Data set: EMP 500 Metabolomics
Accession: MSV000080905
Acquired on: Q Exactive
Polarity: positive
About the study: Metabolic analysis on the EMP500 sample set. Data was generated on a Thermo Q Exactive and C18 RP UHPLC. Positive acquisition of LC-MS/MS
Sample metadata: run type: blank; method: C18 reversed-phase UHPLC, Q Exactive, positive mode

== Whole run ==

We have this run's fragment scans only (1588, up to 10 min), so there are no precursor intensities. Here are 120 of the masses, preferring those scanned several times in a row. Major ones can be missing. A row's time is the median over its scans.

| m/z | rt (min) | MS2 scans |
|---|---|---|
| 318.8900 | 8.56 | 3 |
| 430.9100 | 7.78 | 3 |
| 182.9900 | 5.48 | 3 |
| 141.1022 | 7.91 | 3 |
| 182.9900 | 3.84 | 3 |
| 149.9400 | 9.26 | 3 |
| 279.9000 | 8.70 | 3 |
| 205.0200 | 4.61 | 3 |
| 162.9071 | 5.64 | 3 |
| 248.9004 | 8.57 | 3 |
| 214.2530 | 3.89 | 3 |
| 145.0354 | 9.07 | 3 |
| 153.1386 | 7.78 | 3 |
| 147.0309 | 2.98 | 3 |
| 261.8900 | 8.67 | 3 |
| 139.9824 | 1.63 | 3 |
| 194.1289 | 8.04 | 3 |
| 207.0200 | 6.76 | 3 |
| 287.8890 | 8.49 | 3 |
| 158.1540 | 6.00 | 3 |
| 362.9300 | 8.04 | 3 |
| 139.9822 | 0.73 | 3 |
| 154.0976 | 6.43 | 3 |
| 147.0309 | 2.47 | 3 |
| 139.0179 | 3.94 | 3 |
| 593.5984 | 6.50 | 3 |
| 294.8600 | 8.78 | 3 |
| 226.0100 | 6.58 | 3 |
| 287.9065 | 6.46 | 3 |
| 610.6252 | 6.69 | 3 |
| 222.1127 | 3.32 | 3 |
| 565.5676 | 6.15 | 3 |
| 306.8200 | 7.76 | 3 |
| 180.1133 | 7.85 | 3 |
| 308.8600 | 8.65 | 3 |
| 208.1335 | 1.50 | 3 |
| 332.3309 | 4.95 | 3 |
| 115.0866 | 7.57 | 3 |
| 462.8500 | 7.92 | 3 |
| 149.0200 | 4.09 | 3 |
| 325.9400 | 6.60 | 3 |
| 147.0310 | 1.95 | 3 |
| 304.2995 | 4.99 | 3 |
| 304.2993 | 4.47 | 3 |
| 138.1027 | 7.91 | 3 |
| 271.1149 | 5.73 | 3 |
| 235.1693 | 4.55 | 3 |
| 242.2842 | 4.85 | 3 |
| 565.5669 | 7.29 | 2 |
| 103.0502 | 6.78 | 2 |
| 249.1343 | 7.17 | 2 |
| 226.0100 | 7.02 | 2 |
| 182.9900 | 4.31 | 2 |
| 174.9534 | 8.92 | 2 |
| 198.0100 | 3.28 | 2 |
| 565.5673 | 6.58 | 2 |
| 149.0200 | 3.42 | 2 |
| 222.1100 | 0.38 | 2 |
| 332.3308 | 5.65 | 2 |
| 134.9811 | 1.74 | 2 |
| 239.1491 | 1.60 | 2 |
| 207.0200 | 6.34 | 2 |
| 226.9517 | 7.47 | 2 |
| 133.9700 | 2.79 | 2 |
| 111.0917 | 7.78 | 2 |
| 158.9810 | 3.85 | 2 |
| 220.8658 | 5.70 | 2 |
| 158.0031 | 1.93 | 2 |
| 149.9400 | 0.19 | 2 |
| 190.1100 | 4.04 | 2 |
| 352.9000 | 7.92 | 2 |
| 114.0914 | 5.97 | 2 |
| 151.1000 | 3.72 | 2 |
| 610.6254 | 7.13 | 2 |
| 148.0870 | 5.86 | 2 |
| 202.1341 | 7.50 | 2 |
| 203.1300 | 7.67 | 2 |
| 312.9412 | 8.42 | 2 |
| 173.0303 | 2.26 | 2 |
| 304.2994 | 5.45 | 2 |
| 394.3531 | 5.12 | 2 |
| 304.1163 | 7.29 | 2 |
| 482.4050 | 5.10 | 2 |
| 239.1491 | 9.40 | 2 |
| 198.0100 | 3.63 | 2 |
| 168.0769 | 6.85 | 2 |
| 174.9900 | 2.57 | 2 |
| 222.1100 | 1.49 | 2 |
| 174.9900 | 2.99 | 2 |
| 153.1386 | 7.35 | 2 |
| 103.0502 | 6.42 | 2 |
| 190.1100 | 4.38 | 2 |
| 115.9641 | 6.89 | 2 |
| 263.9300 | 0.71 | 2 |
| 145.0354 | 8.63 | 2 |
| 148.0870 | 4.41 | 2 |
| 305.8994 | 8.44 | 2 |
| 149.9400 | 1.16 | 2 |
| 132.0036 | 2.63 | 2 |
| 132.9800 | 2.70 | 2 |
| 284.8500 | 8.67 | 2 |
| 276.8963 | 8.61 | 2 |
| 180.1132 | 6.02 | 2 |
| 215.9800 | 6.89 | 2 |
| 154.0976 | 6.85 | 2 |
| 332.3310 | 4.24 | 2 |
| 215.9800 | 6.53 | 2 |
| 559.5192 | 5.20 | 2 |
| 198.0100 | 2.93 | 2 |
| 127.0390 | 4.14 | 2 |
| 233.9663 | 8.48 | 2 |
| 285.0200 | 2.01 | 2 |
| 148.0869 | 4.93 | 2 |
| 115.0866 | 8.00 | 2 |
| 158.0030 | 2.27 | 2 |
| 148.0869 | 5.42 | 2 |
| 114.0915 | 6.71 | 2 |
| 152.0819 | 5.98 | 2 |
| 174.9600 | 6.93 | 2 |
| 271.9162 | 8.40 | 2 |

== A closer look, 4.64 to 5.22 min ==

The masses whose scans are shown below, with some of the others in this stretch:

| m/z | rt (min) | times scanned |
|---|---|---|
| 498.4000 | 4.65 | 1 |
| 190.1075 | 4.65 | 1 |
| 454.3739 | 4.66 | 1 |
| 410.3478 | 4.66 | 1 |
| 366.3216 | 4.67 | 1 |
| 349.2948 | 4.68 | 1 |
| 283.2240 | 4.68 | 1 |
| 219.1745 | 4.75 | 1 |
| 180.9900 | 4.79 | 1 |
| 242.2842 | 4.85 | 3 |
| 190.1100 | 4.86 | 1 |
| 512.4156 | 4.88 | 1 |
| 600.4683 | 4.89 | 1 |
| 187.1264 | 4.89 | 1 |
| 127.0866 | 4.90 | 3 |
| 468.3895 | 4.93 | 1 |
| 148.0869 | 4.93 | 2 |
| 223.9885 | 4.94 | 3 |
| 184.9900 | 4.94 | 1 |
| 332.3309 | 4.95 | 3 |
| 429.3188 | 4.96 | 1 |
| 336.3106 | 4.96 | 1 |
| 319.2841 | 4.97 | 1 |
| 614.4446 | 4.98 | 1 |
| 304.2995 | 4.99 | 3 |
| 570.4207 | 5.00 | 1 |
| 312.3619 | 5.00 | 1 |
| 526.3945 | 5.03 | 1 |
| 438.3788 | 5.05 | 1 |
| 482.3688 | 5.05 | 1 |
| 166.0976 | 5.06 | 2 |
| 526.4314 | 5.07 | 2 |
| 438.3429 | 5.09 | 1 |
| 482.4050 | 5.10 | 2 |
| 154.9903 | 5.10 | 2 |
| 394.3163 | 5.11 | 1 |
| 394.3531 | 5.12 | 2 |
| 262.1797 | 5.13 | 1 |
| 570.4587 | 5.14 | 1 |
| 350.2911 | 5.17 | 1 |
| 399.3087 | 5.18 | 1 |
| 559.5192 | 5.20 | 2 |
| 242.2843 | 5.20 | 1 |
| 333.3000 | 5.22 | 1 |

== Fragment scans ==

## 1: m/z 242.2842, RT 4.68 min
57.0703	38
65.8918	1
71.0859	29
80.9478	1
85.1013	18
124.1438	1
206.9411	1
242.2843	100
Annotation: Composition C16H36N+; not identified further. Confidence 1.00.
Peak formulas, by exact mass: 242.2843 C16H36N+ precursor | 85.1013 C6H13+ (loss of C10H23N) | 71.0859 C5H11+ (loss of C11H25N) | 57.0703 C4H9+ (loss of C12H27N)

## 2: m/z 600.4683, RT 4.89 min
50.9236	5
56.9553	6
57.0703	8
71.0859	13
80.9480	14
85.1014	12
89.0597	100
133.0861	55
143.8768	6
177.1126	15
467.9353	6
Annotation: Level 3: C30H62O10 | [M+NH4]+ | Polidocanol or isomer | CCCCCCCCCCCCOCCOCCOCCOCCOCCOCCOCCOCCOCCO Branching and double-bond position are not determined by this spectrum.
Peak formulas, by exact mass: 177.1126 C8H17O4+ | 133.0861 C6H13O3+ | 89.0597 C4H9O2+ | 85.1014 C6H13+ | 71.0859 C5H11+ | 57.0703 C4H9+

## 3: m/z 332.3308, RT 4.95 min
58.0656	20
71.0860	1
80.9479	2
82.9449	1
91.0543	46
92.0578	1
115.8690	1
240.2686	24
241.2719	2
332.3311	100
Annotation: Composition C23H42N+; not identified further. Confidence 1.00.
Peak formulas, by exact mass: 332.3311 C23H42N+ precursor | 240.2686 C16H34N+ (loss of C7H8) | 91.0543 C7H7+ | 58.0656 C3H8N+

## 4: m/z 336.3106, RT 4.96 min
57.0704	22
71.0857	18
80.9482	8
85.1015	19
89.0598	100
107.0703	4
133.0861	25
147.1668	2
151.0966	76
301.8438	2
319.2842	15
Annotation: [M+NH4]+ of C18H38O4; probably Triethylene Glycol Monododecyl Ether, CCCCCCCCCCCCOCCOCCOCCO or a near isomer. Confidence 0.71. Class: Organooxygen compounds.
Peak formulas, by exact mass: 319.2842 C18H39O4+ (loss of NH3) | 151.0966 C6H15O4+ (loss of C12H27N) | 107.0703 C4H11O3+ | 85.1015 C6H13+ | 71.0857 C5H11+ | 57.0704 C4H9+

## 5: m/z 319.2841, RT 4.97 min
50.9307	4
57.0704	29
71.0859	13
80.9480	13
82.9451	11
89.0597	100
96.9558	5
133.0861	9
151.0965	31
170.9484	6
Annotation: Comes out with scan 4, and together they fit one molecule, C18H38O4, as [M+NH4]+ there and [M+H]+ here. [M+H]+ of C18H38O4. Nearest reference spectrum Triethylene Glycol Monododecyl Ether, CCCCCCCCCCCCOCCOCCOCCO; the fit is partial, so an isomer is as likely. The spectrum does not place double bonds or branches.
Peak formulas, by exact mass: 151.0965 C6H15O4+ (loss of C12H24) | 71.0859 C5H11+ | 57.0704 C4H9+

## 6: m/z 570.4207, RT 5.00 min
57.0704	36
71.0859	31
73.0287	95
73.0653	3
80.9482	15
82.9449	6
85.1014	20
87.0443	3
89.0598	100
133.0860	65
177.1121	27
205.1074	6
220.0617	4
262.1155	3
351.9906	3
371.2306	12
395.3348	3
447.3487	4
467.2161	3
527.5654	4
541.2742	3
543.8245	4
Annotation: Likely formula C28H56O10 ([M+NH4]+, ion C28H60NO10+). Confidence 0.90.
Peak formulas, by exact mass: 205.1074 C9H17O5+ | 177.1121 C8H17O4+ | 133.0860 C6H13O3+ | 89.0598 C4H9O2+ | 85.1014 C6H13+ | 73.0287 C3H5O2+ | 71.0859 C5H11+ | 57.0704 C4H9+
Chance of each structure for C28H56O10 [M+NH4]+: CCCCCCCCCCCC(=O)OCCOCCOCCOCCOCCOCCOCCOCCO, p=0.25 | other, p=0.75

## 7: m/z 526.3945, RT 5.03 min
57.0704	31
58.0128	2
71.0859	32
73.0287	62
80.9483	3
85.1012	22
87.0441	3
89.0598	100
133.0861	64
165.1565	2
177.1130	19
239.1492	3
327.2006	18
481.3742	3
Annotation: Likely formula C26H52O9 ([M+NH4]+, ion C26H56NO9+). Confidence 0.96.
Peak formulas, by exact mass: 327.2006 C14H31O8+ (loss of C12H25NO) | 177.1130 C8H17O4+ | 133.0861 C6H13O3+ | 89.0598 C4H9O2+ | 85.1012 C6H13+ | 73.0287 C3H5O2+ | 71.0859 C5H11+ | 57.0704 C4H9+
Chance of each structure for C26H52O9 [M+NH4]+: CCCCCCCCCCCOCCOCCOCCOCCOCCOCCOCCOC=O (in silico), p=0.09 | CCCCCCCCCCCC(=O)OCCOCCOCCOCCOCCOCCOCCO, p=0.06 | other, p=0.85

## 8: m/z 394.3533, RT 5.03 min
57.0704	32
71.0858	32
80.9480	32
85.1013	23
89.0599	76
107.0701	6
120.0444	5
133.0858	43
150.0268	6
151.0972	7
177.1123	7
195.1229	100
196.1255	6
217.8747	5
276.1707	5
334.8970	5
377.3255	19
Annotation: Likely formula C21H44O5 ([M+NH4]+, ion C21H48NO5+). Confidence 0.97.
Peak formulas, by exact mass: 377.3255 C21H45O5+ (loss of NH3) | 195.1229 C8H19O5+ (loss of C13H29N) | 151.0972 C6H15O4+ | 107.0701 C4H11O3+ | 85.1013 C6H13+ | 71.0858 C5H11+ | 57.0704 C4H9+

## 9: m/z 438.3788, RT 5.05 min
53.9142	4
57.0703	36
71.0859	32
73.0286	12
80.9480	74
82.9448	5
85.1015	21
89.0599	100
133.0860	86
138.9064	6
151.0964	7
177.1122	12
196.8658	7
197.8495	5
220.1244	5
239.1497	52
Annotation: Likely formula C23H48O6 ([M+NH4]+, ion C23H52NO6+). Confidence 0.94.
Peak formulas, by exact mass: 239.1497 C10H23O6+ (loss of C13H29N) | 151.0964 C6H15O4+ | 85.1015 C6H13+ | 73.0286 C3H5O2+ | 71.0859 C5H11+ | 57.0703 C4H9+

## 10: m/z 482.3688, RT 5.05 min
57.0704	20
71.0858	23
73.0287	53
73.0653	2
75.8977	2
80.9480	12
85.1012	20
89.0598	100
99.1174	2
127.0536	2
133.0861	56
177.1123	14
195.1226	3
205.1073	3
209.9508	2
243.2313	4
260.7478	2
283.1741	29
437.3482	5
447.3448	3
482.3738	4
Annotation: Likely formula C24H48O8 ([M+NH4]+, ion C24H52NO8+). Confidence 0.95.
Peak formulas, by exact mass: 482.3738 C24H52NO8+ precursor | 437.3482 C23H49O7+ (loss of CH3NO) | 283.1741 C12H27O7+ (loss of C12H25NO) | 177.1123 C8H17O4+ | 133.0861 C6H13O3+ | 89.0598 C4H9O2+ | 85.1012 C6H13+ | 73.0287 C3H5O2+ | 71.0858 C5H11+ | 57.0704 C4H9+
Chance of each structure for C24H48O8 [M+NH4]+: CCCCCCCCCCCOCCOCCOCCOCCOCCOCCOC=O (in silico), p=0.06 | CCCCCCCCCCCC(=O)OCCOCCOCCOCCOCCOCCO, p=0.04 | other, p=0.90

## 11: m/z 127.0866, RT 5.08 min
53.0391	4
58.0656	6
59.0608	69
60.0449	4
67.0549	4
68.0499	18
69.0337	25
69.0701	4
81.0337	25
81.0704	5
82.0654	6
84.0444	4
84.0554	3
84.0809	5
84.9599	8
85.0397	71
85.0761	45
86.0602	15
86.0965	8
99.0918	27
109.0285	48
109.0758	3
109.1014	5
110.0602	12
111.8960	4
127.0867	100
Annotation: Likely formula C6H10N2O ([M+H]+, ion C6H11N2O+). Confidence 0.92.
Peak formulas, by exact mass: 127.0867 C6H11N2O+ precursor | 110.0602 C6H8NO+ (loss of NH3) | 109.0758 C6H9N2+ (loss of H2O) | 99.0918 C5H11N2+ (loss of CO) | 86.0602 C4H8NO+ (loss of C2H3N) | 85.0761 C4H9N2+ (loss of C2H2O) | 85.0397 C3H5N2O+ (loss of C3H6) | 84.0809 C5H10N+ (loss of HNCO) | 84.0444 C4H6NO+ (loss of C2H5N) | 82.0654 C5H8N+ (loss of CH3NO) | 81.0337 C5H5O+ (loss of CH6N2) | 69.0701 C5H9+ (loss of CH2N2O) | 69.0337 C4H5O+ (loss of C2H6N2) | 68.0499 C4H6N+ (loss of C2H5NO) | 67.0549 C5H7+ (loss of CH4N2O) | 60.0449 C2H6NO+ (loss of C4H5N) | 59.0608 C2H7N2+ (loss of C4H4O) | 58.0656 C3H8N+ (loss of C3H3NO) | 53.0391 C4H5+ (loss of C2H6N2O)
Chance of each structure for C6H10N2O [M+H]+: 2,4-dimethyl-4,5-dihydro-1H-pyrimidin-6-one, CC1=NC(C)CC(=O)N1, p=0.51 | 2,5-dimethyl-4,5-dihydro-1H-pyrimidin-6-one, CC1=NCC(C)C(=O)N1, p=0.12 | 2-methyl-1,4,5,6-tetrahydro-1,3-diazepin-7-one, CC1=NCCCC(=O)N1, p=0.05 | other, p=0.32

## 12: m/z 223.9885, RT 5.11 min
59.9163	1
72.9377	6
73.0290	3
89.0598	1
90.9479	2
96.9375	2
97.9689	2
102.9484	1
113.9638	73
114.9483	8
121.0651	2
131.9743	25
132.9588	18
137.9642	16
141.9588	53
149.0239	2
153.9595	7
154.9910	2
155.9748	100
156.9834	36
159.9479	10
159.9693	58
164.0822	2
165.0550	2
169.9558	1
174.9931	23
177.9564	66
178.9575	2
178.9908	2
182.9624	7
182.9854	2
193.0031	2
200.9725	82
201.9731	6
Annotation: Likely inorganic or metal-containing ion. Confidence 0.80.

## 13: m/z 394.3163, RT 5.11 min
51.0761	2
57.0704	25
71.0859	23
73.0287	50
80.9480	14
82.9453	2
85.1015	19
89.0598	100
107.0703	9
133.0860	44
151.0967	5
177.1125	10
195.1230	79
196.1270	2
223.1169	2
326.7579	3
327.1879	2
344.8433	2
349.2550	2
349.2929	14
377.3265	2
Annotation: Likely formula C20H40O6 ([M+NH4]+, ion C20H44NO6+). Confidence 0.96.
Peak formulas, by exact mass: 349.2929 C19H41O5+ (loss of CH3NO) | 195.1230 C8H19O5+ (loss of C12H25NO) | 177.1125 C8H17O4+ | 151.0967 C6H15O4+ | 133.0860 C6H13O3+ | 107.0703 C4H11O3+ | 89.0598 C4H9O2+ | 85.1015 C6H13+ | 73.0287 C3H5O2+ | 71.0859 C5H11+ | 57.0704 C4H9+

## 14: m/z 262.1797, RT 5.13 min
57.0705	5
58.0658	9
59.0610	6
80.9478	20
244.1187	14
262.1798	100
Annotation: Composition C16H24NO2+; not identified further. A better scan would help confirm this.

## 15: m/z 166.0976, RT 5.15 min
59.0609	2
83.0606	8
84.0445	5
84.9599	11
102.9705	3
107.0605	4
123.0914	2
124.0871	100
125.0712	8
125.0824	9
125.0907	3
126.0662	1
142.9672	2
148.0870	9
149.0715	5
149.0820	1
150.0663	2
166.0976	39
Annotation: Likely formula C8H11N3O ([M+H]+, ion C8H12N3O+). Confidence 0.88.
Peak formulas, by exact mass: 166.0976 C8H12N3O+ precursor | 149.0715 C8H9N2O+ (loss of NH3) | 148.0870 C8H10N3+ (loss of H2O) | 125.0712 C6H9N2O+ (loss of C2H3N) | 124.0871 C6H10N3+ (loss of C2H2O) | 84.0445 C4H6NO+ (loss of C4H6N2) | 83.0606 C4H7N2+ (loss of C4H5NO)
Chance of each structure for C8H11N3O [M+H]+: N-(2,5-dimethylpyrimidin-4-yl)acetamide, CC(=O)Nc1nc(C)ncc1C (in silico), p=0.09 | CC(=O)Nc1cnc(C)nc1C (in silico), p=0.04 | CC(=O)Nc1nc(C)cnc1C (in silico), p=0.04 | other, p=0.83

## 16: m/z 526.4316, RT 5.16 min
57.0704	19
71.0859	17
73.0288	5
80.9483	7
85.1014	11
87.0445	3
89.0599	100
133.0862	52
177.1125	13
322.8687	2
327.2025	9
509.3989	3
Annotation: [M+NH4]+ of C27H56O8; probably CCCCCCCCCCCCCOCCOCCOCCOCCOCCOCCOCCO or a near isomer. Confidence 0.70.
Peak formulas, by exact mass: 327.2025 C14H31O8+ (loss of C13H29N) | 85.1014 C6H13+ | 73.0288 C3H5O2+ | 71.0859 C5H11+ | 57.0704 C4H9+

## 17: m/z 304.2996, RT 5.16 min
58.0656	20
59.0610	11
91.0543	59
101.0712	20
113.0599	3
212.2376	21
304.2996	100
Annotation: [M]+ of C21H38N; probably Benzododecinium, CCCCCCCCCCCC[N+](C)(C)Cc1ccccc1 or a near isomer. Confidence 0.73. Class: Benzene and substituted derivatives.
Peak formulas, by exact mass: 304.2996 C21H38N+ precursor | 212.2376 C14H30N+ (loss of C7H8) | 91.0543 C7H7+ | 58.0656 C3H8N+

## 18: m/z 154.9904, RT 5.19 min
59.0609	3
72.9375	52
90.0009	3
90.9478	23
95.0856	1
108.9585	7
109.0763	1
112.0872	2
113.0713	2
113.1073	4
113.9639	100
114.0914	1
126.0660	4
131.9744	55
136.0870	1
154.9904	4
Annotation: Likely inorganic or metal-containing ion. Confidence 0.80.

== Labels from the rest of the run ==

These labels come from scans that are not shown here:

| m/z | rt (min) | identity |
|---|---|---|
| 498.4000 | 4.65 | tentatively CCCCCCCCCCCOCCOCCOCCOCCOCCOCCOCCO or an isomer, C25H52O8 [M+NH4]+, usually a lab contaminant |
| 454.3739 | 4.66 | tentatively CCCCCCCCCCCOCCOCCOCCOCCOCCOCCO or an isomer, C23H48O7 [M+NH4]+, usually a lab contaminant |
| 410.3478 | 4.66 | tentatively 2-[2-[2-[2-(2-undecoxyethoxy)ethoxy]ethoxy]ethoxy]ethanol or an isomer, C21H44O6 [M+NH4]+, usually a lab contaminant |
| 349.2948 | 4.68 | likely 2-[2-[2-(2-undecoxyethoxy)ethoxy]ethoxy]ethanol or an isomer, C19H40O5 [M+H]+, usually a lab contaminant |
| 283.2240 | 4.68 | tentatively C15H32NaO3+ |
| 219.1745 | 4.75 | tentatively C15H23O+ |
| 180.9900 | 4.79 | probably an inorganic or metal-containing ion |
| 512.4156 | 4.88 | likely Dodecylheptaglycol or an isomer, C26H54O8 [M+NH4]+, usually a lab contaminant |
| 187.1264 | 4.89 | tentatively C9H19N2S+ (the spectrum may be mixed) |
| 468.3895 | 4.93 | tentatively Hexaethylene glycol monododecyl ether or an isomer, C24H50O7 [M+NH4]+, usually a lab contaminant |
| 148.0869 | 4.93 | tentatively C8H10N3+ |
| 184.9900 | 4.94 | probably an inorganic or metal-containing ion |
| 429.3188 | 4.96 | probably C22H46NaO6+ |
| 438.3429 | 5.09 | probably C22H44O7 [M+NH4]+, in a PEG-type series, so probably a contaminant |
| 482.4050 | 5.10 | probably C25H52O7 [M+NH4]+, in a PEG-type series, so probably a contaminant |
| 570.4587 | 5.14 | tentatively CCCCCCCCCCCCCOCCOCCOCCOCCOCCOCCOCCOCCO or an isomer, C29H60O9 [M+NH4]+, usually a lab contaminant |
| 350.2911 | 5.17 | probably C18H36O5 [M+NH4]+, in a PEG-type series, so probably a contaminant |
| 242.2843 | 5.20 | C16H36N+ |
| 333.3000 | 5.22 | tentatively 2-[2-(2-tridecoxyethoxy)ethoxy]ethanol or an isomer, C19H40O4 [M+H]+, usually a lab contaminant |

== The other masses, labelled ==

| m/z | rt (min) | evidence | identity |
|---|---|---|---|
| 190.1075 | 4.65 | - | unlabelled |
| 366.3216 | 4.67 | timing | probably [M+NH4]+ of the molecule that gives 349.2948 (C19H40O5), usually a lab contaminant |
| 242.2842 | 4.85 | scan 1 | C16H36N+ |
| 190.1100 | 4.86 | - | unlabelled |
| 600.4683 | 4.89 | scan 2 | tentatively Polidocanol or an isomer, C30H62O10 [M+NH4]+, usually a lab contaminant |
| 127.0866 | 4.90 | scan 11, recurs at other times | probably C6H10N2O [M+H]+ (perhaps background, or a peak's tail) |
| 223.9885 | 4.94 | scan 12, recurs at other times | probably an inorganic or metal-containing ion (perhaps background, or a peak's tail) |
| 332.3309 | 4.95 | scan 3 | C23H42N+ |
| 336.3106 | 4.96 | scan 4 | likely Triethylene Glycol Monododecyl Ether or an isomer, C18H38O4 [M+NH4]+, usually a lab contaminant |
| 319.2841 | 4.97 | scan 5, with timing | probably [M+H]+ of the molecule that gives 336.3106 (likely Triethylene Glycol Monododecyl Ether or an isomer), usually a lab contaminant |
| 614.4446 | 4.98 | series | likely an ethoxylated polymer, in a series 44.026 Da apart in neutral mass |
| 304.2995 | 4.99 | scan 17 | likely Benzododecinium or an isomer, C21H38N [M]+, usually a lab contaminant |
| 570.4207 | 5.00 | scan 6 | probably C28H56O10 [M+NH4]+, in a PEG-type series, so probably a contaminant |
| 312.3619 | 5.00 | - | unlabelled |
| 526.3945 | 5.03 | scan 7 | probably C26H52O9 [M+NH4]+, in a PEG-type series, so probably a contaminant |
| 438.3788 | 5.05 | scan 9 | probably C23H48O6 [M+NH4]+, in a PEG-type series, so probably a contaminant |
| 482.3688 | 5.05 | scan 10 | probably C24H48O8 [M+NH4]+, in a PEG-type series, so probably a contaminant |
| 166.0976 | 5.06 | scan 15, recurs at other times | probably C8H11N3O [M+H]+ (perhaps background, or a peak's tail) |
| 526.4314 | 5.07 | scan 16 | likely CCCCCCCCCCCCCOCCOCCOCCOCCOCCOCCOCCO or an isomer, C27H56O8 [M+NH4]+, usually a lab contaminant |
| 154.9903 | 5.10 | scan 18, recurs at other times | probably an inorganic or metal-containing ion (perhaps background, or a peak's tail) |
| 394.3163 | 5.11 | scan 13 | probably C20H40O6 [M+NH4]+, in a PEG-type series, so probably a contaminant |
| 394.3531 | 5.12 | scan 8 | probably C21H44O5 [M+NH4]+, in a PEG-type series, so probably a contaminant |
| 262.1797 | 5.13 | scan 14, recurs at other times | probably C16H24NO2+ (perhaps background, or a peak's tail) |
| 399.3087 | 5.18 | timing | probably [M+Na]+ of the molecule that gives 394.3531 (C21H44O5), in a PEG-type series, so probably a contaminant |
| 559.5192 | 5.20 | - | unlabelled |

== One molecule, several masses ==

- At 4.68 min, 2 masses probably come from one molecule, likely 2-[2-[2-(2-undecoxyethoxy)ethoxy]ethoxy]ethanol or an isomer (C19H40O5), usually a lab contaminant: 349.2948 [M+H]+ and 366.3216 [M+NH4]+.
- At 4.96 min, 2 masses probably come from one molecule, likely Triethylene Glycol Monododecyl Ether or an isomer (C18H38O4), usually a lab contaminant: 336.3106 [M+NH4]+ and 319.2841 [M+H]+.
- At 5.12 min, 2 masses probably come from one molecule, C21H44O5, in a PEG-type series, so probably a contaminant: 394.3531 [M+NH4]+ and 399.3087 [M+Na]+.